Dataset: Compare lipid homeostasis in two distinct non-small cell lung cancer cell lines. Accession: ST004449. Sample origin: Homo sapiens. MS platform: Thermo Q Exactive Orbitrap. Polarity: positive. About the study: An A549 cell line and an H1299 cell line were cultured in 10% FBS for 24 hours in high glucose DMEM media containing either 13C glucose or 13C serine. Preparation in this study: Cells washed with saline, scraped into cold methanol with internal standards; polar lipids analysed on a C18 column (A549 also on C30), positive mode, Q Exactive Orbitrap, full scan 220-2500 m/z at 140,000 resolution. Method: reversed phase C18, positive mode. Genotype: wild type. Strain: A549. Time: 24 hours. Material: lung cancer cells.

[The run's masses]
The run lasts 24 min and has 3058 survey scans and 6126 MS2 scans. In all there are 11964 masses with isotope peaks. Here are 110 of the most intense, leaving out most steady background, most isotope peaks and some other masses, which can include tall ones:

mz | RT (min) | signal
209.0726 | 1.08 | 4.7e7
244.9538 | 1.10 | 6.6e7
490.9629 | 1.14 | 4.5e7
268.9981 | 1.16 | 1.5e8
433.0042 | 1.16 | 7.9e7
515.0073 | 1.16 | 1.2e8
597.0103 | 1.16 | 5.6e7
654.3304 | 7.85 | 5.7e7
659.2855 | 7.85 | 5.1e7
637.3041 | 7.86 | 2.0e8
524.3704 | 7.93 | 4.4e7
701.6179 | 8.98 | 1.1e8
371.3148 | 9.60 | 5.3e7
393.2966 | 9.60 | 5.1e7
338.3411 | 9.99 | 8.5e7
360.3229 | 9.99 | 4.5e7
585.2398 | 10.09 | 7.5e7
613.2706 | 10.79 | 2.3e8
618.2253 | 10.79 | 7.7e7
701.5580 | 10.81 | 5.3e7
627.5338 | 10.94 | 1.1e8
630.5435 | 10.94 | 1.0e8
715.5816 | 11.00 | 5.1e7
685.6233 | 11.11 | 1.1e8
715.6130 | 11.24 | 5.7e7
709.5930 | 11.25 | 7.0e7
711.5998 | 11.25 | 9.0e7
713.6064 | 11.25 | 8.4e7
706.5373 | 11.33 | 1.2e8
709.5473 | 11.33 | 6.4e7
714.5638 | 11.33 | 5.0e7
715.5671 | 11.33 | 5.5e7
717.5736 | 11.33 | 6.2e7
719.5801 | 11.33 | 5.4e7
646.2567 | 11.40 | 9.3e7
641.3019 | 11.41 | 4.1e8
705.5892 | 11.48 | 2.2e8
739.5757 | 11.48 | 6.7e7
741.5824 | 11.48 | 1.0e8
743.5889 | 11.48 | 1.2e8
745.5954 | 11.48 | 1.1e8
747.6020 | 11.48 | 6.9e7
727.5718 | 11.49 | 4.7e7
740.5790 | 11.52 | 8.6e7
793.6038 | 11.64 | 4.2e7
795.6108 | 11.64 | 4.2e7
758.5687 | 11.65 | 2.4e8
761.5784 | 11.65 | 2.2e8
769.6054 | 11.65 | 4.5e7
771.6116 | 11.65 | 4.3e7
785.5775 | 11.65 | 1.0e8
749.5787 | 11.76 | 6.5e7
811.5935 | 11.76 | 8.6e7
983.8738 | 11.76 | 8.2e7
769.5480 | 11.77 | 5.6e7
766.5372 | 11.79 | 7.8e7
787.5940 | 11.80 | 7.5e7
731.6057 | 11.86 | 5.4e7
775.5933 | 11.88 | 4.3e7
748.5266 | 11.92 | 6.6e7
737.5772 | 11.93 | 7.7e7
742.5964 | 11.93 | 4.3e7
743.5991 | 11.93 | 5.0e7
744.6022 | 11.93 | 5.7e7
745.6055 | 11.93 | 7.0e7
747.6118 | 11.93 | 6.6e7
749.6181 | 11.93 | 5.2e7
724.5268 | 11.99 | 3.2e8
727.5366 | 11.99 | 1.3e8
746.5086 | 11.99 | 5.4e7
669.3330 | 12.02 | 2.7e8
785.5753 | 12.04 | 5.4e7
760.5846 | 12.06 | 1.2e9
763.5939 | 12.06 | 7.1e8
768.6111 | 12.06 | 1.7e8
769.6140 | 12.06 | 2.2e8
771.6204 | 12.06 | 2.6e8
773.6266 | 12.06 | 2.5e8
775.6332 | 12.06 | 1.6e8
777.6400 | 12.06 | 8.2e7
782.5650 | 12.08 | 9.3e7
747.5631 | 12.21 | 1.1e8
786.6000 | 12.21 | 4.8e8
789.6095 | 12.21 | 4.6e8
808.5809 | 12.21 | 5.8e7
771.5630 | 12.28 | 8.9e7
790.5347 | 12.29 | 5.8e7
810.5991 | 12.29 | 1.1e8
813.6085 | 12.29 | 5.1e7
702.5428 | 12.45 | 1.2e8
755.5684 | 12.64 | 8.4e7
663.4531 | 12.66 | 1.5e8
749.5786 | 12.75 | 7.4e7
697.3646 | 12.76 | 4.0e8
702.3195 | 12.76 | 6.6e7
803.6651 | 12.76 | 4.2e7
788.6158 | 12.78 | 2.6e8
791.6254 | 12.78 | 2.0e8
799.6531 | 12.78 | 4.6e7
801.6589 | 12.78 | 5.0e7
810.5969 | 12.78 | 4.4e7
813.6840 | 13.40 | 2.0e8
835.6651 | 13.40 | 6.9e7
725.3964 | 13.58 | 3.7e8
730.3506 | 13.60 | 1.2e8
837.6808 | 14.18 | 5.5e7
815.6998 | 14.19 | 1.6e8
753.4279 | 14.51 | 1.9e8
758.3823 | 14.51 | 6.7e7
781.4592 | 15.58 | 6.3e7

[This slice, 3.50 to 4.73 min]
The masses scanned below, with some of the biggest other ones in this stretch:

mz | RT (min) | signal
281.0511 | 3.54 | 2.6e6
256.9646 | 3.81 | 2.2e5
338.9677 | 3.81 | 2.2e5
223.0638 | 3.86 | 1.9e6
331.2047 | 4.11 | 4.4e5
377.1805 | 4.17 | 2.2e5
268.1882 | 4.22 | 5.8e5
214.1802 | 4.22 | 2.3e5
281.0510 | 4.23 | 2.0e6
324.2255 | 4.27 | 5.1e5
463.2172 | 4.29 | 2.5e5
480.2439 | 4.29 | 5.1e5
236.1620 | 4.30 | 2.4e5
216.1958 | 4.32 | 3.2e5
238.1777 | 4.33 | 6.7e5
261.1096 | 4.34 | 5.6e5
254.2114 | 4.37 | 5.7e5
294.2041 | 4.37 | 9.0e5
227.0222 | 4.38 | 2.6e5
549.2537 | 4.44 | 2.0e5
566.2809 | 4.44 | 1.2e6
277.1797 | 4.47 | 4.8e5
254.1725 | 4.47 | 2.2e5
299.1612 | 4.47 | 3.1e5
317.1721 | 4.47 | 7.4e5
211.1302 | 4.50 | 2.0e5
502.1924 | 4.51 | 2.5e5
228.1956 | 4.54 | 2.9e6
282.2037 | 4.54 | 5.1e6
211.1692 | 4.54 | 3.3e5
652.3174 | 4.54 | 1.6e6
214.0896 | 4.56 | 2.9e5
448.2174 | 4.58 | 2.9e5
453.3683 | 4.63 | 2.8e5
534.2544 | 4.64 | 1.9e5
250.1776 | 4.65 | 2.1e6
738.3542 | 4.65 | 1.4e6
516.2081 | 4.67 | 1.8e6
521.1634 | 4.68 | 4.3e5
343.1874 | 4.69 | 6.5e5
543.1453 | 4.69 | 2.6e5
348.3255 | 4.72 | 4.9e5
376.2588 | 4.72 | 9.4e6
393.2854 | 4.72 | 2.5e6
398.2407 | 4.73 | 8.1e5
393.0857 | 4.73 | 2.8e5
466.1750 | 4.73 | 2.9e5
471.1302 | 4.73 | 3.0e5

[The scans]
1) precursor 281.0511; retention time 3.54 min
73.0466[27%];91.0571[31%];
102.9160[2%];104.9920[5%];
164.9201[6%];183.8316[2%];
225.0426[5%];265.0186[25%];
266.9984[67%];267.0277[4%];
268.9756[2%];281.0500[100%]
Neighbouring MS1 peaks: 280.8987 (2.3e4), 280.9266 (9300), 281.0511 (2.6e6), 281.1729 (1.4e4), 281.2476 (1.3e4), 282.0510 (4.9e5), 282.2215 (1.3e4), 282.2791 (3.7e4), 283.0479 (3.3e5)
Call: Likely siloxane background ion. (p = 0.95)

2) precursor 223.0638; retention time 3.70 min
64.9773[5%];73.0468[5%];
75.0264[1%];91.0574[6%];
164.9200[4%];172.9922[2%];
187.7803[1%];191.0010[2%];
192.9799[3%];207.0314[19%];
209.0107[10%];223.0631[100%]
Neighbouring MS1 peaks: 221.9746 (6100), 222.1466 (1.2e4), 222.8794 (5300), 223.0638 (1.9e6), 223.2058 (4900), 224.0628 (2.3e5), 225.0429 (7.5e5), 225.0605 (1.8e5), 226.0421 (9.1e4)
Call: Likely siloxane background ion. (p = 0.95)

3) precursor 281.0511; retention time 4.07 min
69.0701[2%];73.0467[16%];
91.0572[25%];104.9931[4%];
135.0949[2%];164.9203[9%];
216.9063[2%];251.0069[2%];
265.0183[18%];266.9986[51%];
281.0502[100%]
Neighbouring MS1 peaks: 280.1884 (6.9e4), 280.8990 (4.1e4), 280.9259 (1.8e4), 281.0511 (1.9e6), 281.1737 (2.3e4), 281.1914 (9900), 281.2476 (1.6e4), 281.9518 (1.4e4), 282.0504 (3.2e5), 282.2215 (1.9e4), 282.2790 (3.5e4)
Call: Likely siloxane background ion. (p = 0.95)

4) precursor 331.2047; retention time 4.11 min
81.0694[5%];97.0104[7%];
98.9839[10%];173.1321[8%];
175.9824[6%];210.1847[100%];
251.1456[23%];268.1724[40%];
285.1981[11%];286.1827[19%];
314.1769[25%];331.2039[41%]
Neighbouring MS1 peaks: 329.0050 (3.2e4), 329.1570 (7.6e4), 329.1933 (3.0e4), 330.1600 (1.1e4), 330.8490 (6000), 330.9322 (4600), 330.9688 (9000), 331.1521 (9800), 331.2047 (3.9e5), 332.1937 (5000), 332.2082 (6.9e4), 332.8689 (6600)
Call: The ion is C16H31N2O3S+. (p = 0.96).
Peak assignments:
- 81.0694 C6H9+
- 97.0104 C5H5S+
- 173.1321 C13H17+
- 210.1847 C13H24NO+
- 251.1456 C15H23OS+
- 268.1724 C15H26NOS+ loss of CH5NO2
- 285.1981 C15H29N2OS+ loss of CH2O2
- 286.1827 C15H28NO2S+ loss of CH3NO
- 314.1769 C16H28NO3S+ loss of NH3
- 331.2039 precursor

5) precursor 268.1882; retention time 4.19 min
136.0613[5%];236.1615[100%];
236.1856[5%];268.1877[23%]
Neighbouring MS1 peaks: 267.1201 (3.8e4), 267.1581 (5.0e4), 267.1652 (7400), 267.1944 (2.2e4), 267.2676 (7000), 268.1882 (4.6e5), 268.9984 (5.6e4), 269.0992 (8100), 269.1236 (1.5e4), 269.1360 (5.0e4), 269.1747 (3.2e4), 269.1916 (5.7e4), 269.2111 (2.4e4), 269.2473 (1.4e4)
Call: Precursor loses CH4O to 236.1615. Small ions: 136.0613 C5H6N5+. No confident formula. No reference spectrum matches.

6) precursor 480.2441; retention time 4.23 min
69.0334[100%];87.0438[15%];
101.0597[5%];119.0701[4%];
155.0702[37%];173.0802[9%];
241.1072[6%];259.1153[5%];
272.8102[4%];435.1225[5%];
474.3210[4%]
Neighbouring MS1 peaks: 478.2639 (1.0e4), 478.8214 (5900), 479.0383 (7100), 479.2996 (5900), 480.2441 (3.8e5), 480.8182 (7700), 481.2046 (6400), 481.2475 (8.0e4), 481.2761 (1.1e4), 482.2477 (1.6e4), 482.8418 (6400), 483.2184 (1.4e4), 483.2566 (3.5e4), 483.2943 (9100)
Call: Likely formula C21H34O11 ([M+NH4]+, ion C21H38NO11+). (p = 0.98). Likely class: Carboxylic acids and derivatives.
Candidates for C21H34O11 [M+NH4]+, with the chance of each:
- COC(=O)CC(C)OC(=O)CC(C)OC(=O)CC(C)OC(=O)CC(C)OC(=O)CC(C)O (in silico), p=20%
- something else, p=80%
Peak assignments:
- 69.0334 C4H5O+
- 87.0438 C4H7O2+
- 101.0597 C5H9O2+
- 119.0701 C5H11O3+
- 155.0702 C8H11O3+
- 173.0802 C8H13O4+
- 241.1072 C12H17O5+

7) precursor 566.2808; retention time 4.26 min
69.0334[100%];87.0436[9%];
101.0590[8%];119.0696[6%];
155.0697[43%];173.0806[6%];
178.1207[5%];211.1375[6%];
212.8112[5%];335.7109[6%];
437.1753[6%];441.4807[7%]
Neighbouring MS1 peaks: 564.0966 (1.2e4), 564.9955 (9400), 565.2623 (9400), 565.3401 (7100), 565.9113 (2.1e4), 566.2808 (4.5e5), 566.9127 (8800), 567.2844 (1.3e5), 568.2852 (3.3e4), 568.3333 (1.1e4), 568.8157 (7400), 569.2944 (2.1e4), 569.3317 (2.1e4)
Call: Likely formula C25H40O13 ([M+NH4]+, ion C25H44NO13+). (p = 0.97).
Candidates for C25H40O13 [M+NH4]+, with the chance of each:
- COC(=O)CC(C)OC(=O)CC(C)OC(=O)CC(C)OC(=O)CC(C)OC(=O)CC(C)OC(=O)CC(C)O (in silico), p=20%
- something else, p=80%
Peak assignments:
- 69.0334 C4H5O+
- 87.0436 C4H7O2+
- 101.0590 C5H9O2+
- 119.0696 C5H11O3+
- 155.0697 C8H11O3+
- 173.0806 C8H13O4+

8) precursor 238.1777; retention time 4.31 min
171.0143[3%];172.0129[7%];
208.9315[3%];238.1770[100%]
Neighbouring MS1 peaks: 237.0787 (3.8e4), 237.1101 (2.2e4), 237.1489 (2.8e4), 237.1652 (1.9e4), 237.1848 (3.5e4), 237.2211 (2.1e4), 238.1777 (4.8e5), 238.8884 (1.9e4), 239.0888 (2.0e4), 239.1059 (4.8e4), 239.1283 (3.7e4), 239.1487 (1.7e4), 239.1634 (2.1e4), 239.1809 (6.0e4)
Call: The ion is C12H25NNaO2+. This ion alone may not settle the call.

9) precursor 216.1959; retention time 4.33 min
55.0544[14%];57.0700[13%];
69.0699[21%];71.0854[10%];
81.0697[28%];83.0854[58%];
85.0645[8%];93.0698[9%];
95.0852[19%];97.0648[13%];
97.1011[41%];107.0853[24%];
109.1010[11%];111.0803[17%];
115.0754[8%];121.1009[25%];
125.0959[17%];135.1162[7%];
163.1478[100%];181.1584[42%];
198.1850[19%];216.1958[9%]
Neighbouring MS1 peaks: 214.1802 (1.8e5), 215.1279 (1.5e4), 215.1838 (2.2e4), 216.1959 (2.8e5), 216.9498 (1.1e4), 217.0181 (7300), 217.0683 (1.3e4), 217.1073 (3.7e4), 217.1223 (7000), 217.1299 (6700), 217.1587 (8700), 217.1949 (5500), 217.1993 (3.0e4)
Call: The ion is C12H26NO2+. (p = 1.00).
Peak assignments:
- 55.0544 C4H7+
- 57.0700 C4H9+
- 69.0699 C5H9+
- 71.0854 C5H11+
- 81.0697 C6H9+
- 83.0854 C6H11+
- 85.0645 C5H9O+
- 93.0698 C7H9+
- 95.0852 C7H11+
- 97.0648 C6H9O+
- 97.1011 C7H13+
- 107.0853 C8H11+
- 109.1010 C8H13+
- 111.0803 C7H11O+
- 115.0754 C6H11O2+
- 121.1009 C9H13+
- 135.1162 C10H15+
- 163.1478 C12H19+ loss of 2 H2O + NH3
- 181.1584 C12H21O+ loss of H2O + NH3
- 198.1850 C12H24NO+ loss of H2O
- 216.1958 precursor

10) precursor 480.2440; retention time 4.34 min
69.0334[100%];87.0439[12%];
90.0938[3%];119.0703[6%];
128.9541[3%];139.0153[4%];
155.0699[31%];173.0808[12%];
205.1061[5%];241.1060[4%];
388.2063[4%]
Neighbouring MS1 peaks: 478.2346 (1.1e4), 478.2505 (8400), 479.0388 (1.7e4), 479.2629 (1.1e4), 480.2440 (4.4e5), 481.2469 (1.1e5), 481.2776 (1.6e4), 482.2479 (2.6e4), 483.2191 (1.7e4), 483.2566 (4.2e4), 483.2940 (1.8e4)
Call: Likely formula C21H34O11 ([M+NH4]+, ion C21H38NO11+). (p = 0.98).
Candidates for C21H34O11 [M+NH4]+, with the chance of each:
- COC(=O)CC(C)OC(=O)CC(C)OC(=O)CC(C)OC(=O)CC(C)OC(=O)CC(C)O (in silico), p=20%
- something else, p=80%
Peak assignments:
- 69.0334 C4H5O+
- 87.0439 C4H7O2+
- 119.0703 C5H11O3+
- 155.0699 C8H11O3+
- 173.0808 C8H13O4+
- 205.1061 C9H17O5+
- 241.1060 C12H17O5+

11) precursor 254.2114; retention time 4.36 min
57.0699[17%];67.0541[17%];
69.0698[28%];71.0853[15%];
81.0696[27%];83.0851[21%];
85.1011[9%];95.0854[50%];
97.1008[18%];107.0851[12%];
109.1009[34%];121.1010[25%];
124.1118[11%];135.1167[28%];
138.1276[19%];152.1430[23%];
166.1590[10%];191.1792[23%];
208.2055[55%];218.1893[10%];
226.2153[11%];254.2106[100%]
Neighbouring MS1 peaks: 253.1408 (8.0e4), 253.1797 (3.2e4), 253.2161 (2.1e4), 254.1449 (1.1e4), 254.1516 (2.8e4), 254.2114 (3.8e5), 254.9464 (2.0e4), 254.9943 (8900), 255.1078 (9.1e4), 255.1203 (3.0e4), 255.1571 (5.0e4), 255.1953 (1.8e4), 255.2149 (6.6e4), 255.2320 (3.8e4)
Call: The ion is C15H28NO2+. (p = 0.99).
Peak assignments:
- 57.0699 C4H9+
- 67.0541 C5H7+
- 69.0698 C5H9+
- 71.0853 C5H11+
- 81.0696 C6H9+
- 83.0851 C6H11+
- 85.1011 C6H13+
- 95.0854 C7H11+
- 97.1008 C7H13+
- 107.0851 C8H11+
- 109.1009 C8H13+
- 121.1010 C9H13+
- 124.1118 C8H14N+
- 135.1167 C10H15+
- 138.1276 C9H16N+
- 152.1430 C10H18N+
- 166.1590 C11H20N+ loss of C4H8O2
- 191.1792 C14H23+ loss of CH5NO2
- 208.2055 C14H26N+ loss of CH2O2
- 218.1893 C15H24N+ loss of 2 H2O
- 226.2153 C14H28NO+ loss of CO
- 254.2106 precursor

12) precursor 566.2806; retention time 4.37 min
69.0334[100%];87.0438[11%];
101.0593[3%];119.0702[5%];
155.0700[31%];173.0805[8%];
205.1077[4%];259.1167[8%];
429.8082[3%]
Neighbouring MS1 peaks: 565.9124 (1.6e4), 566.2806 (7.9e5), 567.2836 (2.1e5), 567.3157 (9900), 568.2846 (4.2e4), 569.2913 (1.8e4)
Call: Likely formula C25H40O13 ([M+NH4]+, ion C25H44NO13+). (p = 0.99). Likely class: Carboxylic acids and derivatives.
Candidates for C25H40O13 [M+NH4]+, with the chance of each:
- COC(=O)CC(C)OC(=O)CC(C)OC(=O)CC(C)OC(=O)CC(C)OC(=O)CC(C)OC(=O)CC(C)O (in silico), p=20%
- something else, p=80%
Peak assignments:
- 69.0334 C4H5O+
- 87.0438 C4H7O2+
- 119.0702 C5H11O3+
- 155.0700 C8H11O3+
- 173.0805 C8H13O4+
- 259.1167 C12H19O6+

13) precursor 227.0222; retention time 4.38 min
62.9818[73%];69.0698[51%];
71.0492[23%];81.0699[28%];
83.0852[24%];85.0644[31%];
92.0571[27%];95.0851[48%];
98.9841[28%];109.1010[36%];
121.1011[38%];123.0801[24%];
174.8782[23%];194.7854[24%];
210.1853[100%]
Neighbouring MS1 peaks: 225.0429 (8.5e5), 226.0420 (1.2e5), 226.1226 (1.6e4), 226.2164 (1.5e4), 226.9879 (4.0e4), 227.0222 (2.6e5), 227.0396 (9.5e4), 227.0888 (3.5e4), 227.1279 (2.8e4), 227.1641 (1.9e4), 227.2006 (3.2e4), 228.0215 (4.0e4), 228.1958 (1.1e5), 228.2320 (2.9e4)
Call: Small ions: 85.0644 C5H9O+, 71.0492 C4H7O+, 69.0698 C5H9+. No confident formula. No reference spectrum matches. The spectrum may be mixed.

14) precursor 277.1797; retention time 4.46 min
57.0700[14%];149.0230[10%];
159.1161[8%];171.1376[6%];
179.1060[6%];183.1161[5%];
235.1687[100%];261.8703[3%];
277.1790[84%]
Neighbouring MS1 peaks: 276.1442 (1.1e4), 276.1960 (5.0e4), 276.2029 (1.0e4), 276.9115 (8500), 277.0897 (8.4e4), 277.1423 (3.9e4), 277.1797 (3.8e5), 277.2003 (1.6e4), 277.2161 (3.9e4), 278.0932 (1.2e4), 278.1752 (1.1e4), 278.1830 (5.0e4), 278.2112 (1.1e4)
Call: The ion is C17H25O3+. (p = 0.99).
Peak assignments:
- 57.0700 C4H9+
- 149.0230 C8H5O3+
- 159.1161 C12H15+
- 171.1376 C10H19O2+
- 179.1060 C11H15O2+ loss of C6H10O
- 183.1161 C14H15+
- 235.1687 C15H23O2+ loss of C2H2O
- 277.1790 precursor

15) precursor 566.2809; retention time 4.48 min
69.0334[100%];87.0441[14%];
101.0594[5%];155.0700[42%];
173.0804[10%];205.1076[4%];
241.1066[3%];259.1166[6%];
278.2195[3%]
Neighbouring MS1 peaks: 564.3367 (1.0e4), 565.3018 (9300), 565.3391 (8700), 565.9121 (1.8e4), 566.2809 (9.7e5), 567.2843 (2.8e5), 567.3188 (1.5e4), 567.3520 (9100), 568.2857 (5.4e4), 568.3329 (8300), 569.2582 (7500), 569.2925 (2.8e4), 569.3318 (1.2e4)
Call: Likely formula C25H40O13 ([M+NH4]+, ion C25H44NO13+). (p = 0.99).
Candidates for C25H40O13 [M+NH4]+, with the chance of each:
- COC(=O)CC(C)OC(=O)CC(C)OC(=O)CC(C)OC(=O)CC(C)OC(=O)CC(C)OC(=O)CC(C)O (in silico), p=20%
- something else, p=80%
Peak assignments:
- 69.0334 C4H5O+
- 87.0441 C4H7O2+
- 101.0594 C5H9O2+
- 155.0700 C8H11O3+
- 173.0804 C8H13O4+
- 259.1166 C12H19O6+

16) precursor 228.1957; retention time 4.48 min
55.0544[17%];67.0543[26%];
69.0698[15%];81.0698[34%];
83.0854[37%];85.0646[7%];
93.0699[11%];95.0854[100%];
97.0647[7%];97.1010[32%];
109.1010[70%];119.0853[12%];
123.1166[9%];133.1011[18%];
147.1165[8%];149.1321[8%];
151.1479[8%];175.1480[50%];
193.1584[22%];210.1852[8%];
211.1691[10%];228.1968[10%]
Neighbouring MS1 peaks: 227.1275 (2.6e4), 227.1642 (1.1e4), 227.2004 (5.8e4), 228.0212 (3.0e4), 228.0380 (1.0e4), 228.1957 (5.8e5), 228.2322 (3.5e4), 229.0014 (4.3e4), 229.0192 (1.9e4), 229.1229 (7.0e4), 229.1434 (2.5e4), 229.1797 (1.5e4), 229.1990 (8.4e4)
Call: The ion is C13H26NO2+. (p = 1.00).
Peak assignments:
- 55.0544 C4H7+
- 67.0543 C5H7+
- 69.0698 C5H9+
- 81.0698 C6H9+
- 83.0854 C6H11+
- 85.0646 C5H9O+
- 93.0699 C7H9+
- 95.0854 C7H11+
- 97.0647 C6H9O+
- 97.1010 C7H13+
- 109.1010 C8H13+
- 119.0853 C9H11+
- 123.1166 C9H15+
- 133.1011 C10H13+
- 147.1165 C11H15+
- 149.1321 C11H17+
- 151.1479 C11H19+ loss of C2H7NO2
- 175.1480 C13H19+ loss of 2 H2O + NH3
- 193.1584 C13H21O+ loss of H2O + NH3
- 210.1852 C13H24NO+ loss of H2O
- 211.1691 C13H23O2+ loss of NH3
- 228.1968 precursor

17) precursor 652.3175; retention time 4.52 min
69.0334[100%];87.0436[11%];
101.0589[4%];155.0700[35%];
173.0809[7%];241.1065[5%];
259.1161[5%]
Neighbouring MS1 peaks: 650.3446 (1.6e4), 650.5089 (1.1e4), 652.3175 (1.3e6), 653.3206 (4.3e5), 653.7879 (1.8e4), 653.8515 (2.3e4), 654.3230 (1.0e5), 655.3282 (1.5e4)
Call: Likely formula C29H46O15 ([M+NH4]+, ion C29H50NO15+). (p = 0.85).
Candidates for C29H46O15 [M+NH4]+, with the chance of each:
- COC(=O)CC(C)OC(=O)CC(C)OC(=O)CC(C)OC(=O)CC(C)OC(=O)CC(C)OC(=O)CC(C)OC(=O)CC(C)O (in silico), p=17%
- something else, p=83%
Peak assignments:
- 69.0334 C4H5O+
- 87.0436 C4H7O2+
- 155.0700 C8H11O3+
- 173.0809 C8H13O4+
- 241.1065 C12H17O5+
- 259.1161 C12H19O6+

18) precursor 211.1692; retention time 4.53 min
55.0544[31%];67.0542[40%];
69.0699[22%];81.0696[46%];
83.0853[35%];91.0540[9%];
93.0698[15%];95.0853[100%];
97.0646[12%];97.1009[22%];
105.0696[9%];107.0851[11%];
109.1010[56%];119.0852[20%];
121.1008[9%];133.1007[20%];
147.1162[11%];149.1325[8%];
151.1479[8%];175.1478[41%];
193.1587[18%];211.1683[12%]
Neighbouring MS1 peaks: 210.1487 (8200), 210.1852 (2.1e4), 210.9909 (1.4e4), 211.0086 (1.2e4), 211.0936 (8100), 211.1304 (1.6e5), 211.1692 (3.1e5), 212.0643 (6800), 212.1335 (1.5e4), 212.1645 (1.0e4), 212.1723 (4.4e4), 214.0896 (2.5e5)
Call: Appears at about the same time as scan 16, which has this ion among its fragments, so it may be a piece formed before the scan. From this scan alone: The ion is C13H23O2+. (p = 1.00).
Peak assignments:
- 55.0544 C4H7+
- 67.0542 C5H7+
- 69.0699 C5H9+
- 81.0696 C6H9+
- 83.0853 C6H11+
- 91.0540 C7H7+
- 93.0698 C7H9+
- 95.0853 C7H11+
- 97.0646 C6H9O+
- 97.1009 C7H13+
- 105.0696 C8H9+
- 107.0851 C8H11+
- 109.1010 C8H13+
- 121.1008 C9H13+ loss of C4H10O2
- 133.1007 C10H13+
- 147.1162 C11H15+
- 149.1325 C11H17+ loss of C2H6O2
- 151.1479 C11H19+ loss of C2H4O2
- 175.1478 C13H19+ loss of 2 H2O
- 193.1587 C13H21O+ loss of H2O
- 211.1683 precursor

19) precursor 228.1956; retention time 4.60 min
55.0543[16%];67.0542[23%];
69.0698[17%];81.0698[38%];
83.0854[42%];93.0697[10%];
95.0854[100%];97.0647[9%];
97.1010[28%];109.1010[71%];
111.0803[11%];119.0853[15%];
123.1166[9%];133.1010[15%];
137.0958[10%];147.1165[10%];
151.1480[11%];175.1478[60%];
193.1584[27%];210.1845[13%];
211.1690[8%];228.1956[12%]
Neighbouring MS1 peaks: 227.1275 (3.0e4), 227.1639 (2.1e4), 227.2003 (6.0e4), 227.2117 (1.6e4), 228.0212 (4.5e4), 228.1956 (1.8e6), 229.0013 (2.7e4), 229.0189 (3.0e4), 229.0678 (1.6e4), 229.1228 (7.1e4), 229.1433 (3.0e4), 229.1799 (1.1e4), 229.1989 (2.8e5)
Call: The ion is C13H26NO2+. (p = 1.00).
Peak assignments:
- 55.0543 C4H7+
- 67.0542 C5H7+
- 69.0698 C5H9+
- 81.0698 C6H9+
- 83.0854 C6H11+
- 93.0697 C7H9+
- 95.0854 C7H11+
- 97.0647 C6H9O+
- 97.1010 C7H13+
- 109.1010 C8H13+
- 111.0803 C7H11O+
- 119.0853 C9H11+
- 123.1166 C9H15+
- 133.1010 C10H13+
- 147.1165 C11H15+
- 151.1480 C11H19+ loss of C2H7NO2
- 175.1478 C13H19+ loss of 2 H2O + NH3
- 193.1584 C13H21O+ loss of H2O + NH3
- 210.1845 C13H24NO+ loss of H2O
- 211.1690 C13H23O2+ loss of NH3
- 228.1956 precursor

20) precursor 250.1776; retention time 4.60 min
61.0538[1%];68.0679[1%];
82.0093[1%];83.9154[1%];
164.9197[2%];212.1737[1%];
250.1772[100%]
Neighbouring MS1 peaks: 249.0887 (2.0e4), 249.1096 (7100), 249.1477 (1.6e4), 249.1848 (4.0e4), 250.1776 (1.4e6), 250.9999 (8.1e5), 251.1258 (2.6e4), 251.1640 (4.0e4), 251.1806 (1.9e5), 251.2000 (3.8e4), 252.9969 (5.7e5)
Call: The ion is C13H25NNaO2+. This ion alone may not settle the call.

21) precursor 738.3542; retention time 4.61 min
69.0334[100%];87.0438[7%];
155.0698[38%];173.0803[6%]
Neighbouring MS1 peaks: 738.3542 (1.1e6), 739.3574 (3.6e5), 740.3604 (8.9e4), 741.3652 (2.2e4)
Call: Likely formula C33H52O17 ([M+NH4]+, ion C33H56NO17+). (p = 0.78).
Candidates for C33H52O17 [M+NH4]+, with the chance of each:
- COC(=O)CC(C)OC(=O)CC(C)OC(=O)CC(C)OC(=O)CC(C)OC(=O)CC(C)OC(=O)CC(C)OC(=O)CC(C)OC(=O)CC(C)O (in silico), p=20%
- something else, p=80%
Peak assignments:
- 69.0334 C4H5O+
- 87.0438 C4H7O2+
- 155.0698 C8H11O3+
- 173.0803 C8H13O4+

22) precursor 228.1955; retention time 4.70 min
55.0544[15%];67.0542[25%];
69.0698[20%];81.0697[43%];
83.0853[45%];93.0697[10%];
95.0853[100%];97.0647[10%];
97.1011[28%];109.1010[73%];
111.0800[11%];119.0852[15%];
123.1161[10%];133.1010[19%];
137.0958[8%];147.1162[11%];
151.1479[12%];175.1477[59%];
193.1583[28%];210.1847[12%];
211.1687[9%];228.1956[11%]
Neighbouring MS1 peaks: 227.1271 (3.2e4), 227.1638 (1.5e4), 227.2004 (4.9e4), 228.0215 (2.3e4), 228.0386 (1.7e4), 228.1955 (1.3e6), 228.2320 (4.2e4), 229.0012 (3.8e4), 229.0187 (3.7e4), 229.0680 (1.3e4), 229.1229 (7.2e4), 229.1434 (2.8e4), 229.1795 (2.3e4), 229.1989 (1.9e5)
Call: The ion is C13H26NO2+. (p = 1.00). Likely class: Fatty Acyls.
Peak assignments:
- 55.0544 C4H7+
- 67.0542 C5H7+
- 69.0698 C5H9+
- 81.0697 C6H9+
- 83.0853 C6H11+
- 93.0697 C7H9+
- 95.0853 C7H11+
- 97.0647 C6H9O+
- 97.1011 C7H13+
- 109.1010 C8H13+
- 111.0800 C7H11O+
- 119.0852 C9H11+
- 123.1161 C9H15+
- 133.1010 C10H13+
- 147.1162 C11H15+
- 151.1479 C11H19+ loss of C2H7NO2
- 175.1477 C13H19+ loss of 2 H2O + NH3
- 193.1583 C13H21O+ loss of H2O + NH3
- 210.1847 C13H24NO+ loss of H2O
- 211.1687 C13H23O2+ loss of NH3
- 228.1956 precursor

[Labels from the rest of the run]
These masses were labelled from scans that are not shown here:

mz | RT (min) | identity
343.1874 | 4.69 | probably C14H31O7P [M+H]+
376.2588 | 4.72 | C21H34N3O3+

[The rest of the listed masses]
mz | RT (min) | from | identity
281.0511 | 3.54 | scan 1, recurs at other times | probably a siloxane background ion (perhaps background, or a peak's tail)
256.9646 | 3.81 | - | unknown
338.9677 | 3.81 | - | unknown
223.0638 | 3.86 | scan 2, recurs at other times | probably a siloxane background ion (perhaps background, or a peak's tail)
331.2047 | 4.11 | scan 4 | C16H31N2O3S+
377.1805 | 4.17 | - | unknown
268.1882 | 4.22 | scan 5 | unknown
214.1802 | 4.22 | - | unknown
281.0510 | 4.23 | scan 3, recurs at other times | probably a siloxane background ion (perhaps background, or a peak's tail)
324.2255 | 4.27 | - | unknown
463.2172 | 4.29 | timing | probably [M+H]+ of the molecule that gives 480.2439 (C21H34O11)
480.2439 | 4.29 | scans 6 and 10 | probably C21H34O11 [M+NH4]+
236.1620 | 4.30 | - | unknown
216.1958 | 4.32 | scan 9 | C12H26NO2+
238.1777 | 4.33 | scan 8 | probably C12H25NNaO2+
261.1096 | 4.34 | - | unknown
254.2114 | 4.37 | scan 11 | C15H28NO2+
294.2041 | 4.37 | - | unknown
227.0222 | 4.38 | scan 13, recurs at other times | unknown (perhaps background, or a peak's tail)
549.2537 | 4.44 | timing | probably [M+H]+ of the molecule that gives 566.2809 (C25H40O13)
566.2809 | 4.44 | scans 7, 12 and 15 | probably C25H40O13 [M+NH4]+
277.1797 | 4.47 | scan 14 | C17H25O3+
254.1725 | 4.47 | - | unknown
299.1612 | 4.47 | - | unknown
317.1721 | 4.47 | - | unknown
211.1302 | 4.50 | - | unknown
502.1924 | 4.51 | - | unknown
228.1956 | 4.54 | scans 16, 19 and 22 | C13H26NO2+
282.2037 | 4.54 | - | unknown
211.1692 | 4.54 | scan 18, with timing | C13H23O2+, probably an in-source fragment of the molecule that gives 228.1956 (C13H26NO2+)
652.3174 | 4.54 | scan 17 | probably C29H46O15 [M+NH4]+
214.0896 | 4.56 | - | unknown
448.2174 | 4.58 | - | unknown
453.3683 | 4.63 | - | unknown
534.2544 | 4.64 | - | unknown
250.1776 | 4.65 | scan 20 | probably C13H25NNaO2+
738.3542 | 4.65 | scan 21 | probably C33H52O17 [M+NH4]+
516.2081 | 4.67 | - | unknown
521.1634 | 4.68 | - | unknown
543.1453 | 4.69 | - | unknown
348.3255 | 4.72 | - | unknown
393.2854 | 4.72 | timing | probably [M+NH4]+ of the molecule that gives 376.2588 (C21H33N3O3)
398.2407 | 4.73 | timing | probably [M+Na]+ of the molecule that gives 376.2588 (C21H33N3O3)
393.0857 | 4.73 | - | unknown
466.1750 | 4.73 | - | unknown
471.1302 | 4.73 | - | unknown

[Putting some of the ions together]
- At 4.29 min, 2 masses probably come from one molecule, C21H34O11: 480.2439 [M+NH4]+ and 463.2172 [M+H]+.
- At 4.44 min, 2 masses probably come from one molecule, C25H40O13: 566.2809 [M+NH4]+ and 549.2537 [M+H]+.
- At 4.72 min, 3 masses probably come from one molecule, C21H33N3O3: 376.2588 [M+H]+, 398.2407 [M+Na]+ and 393.2854 [M+NH4]+.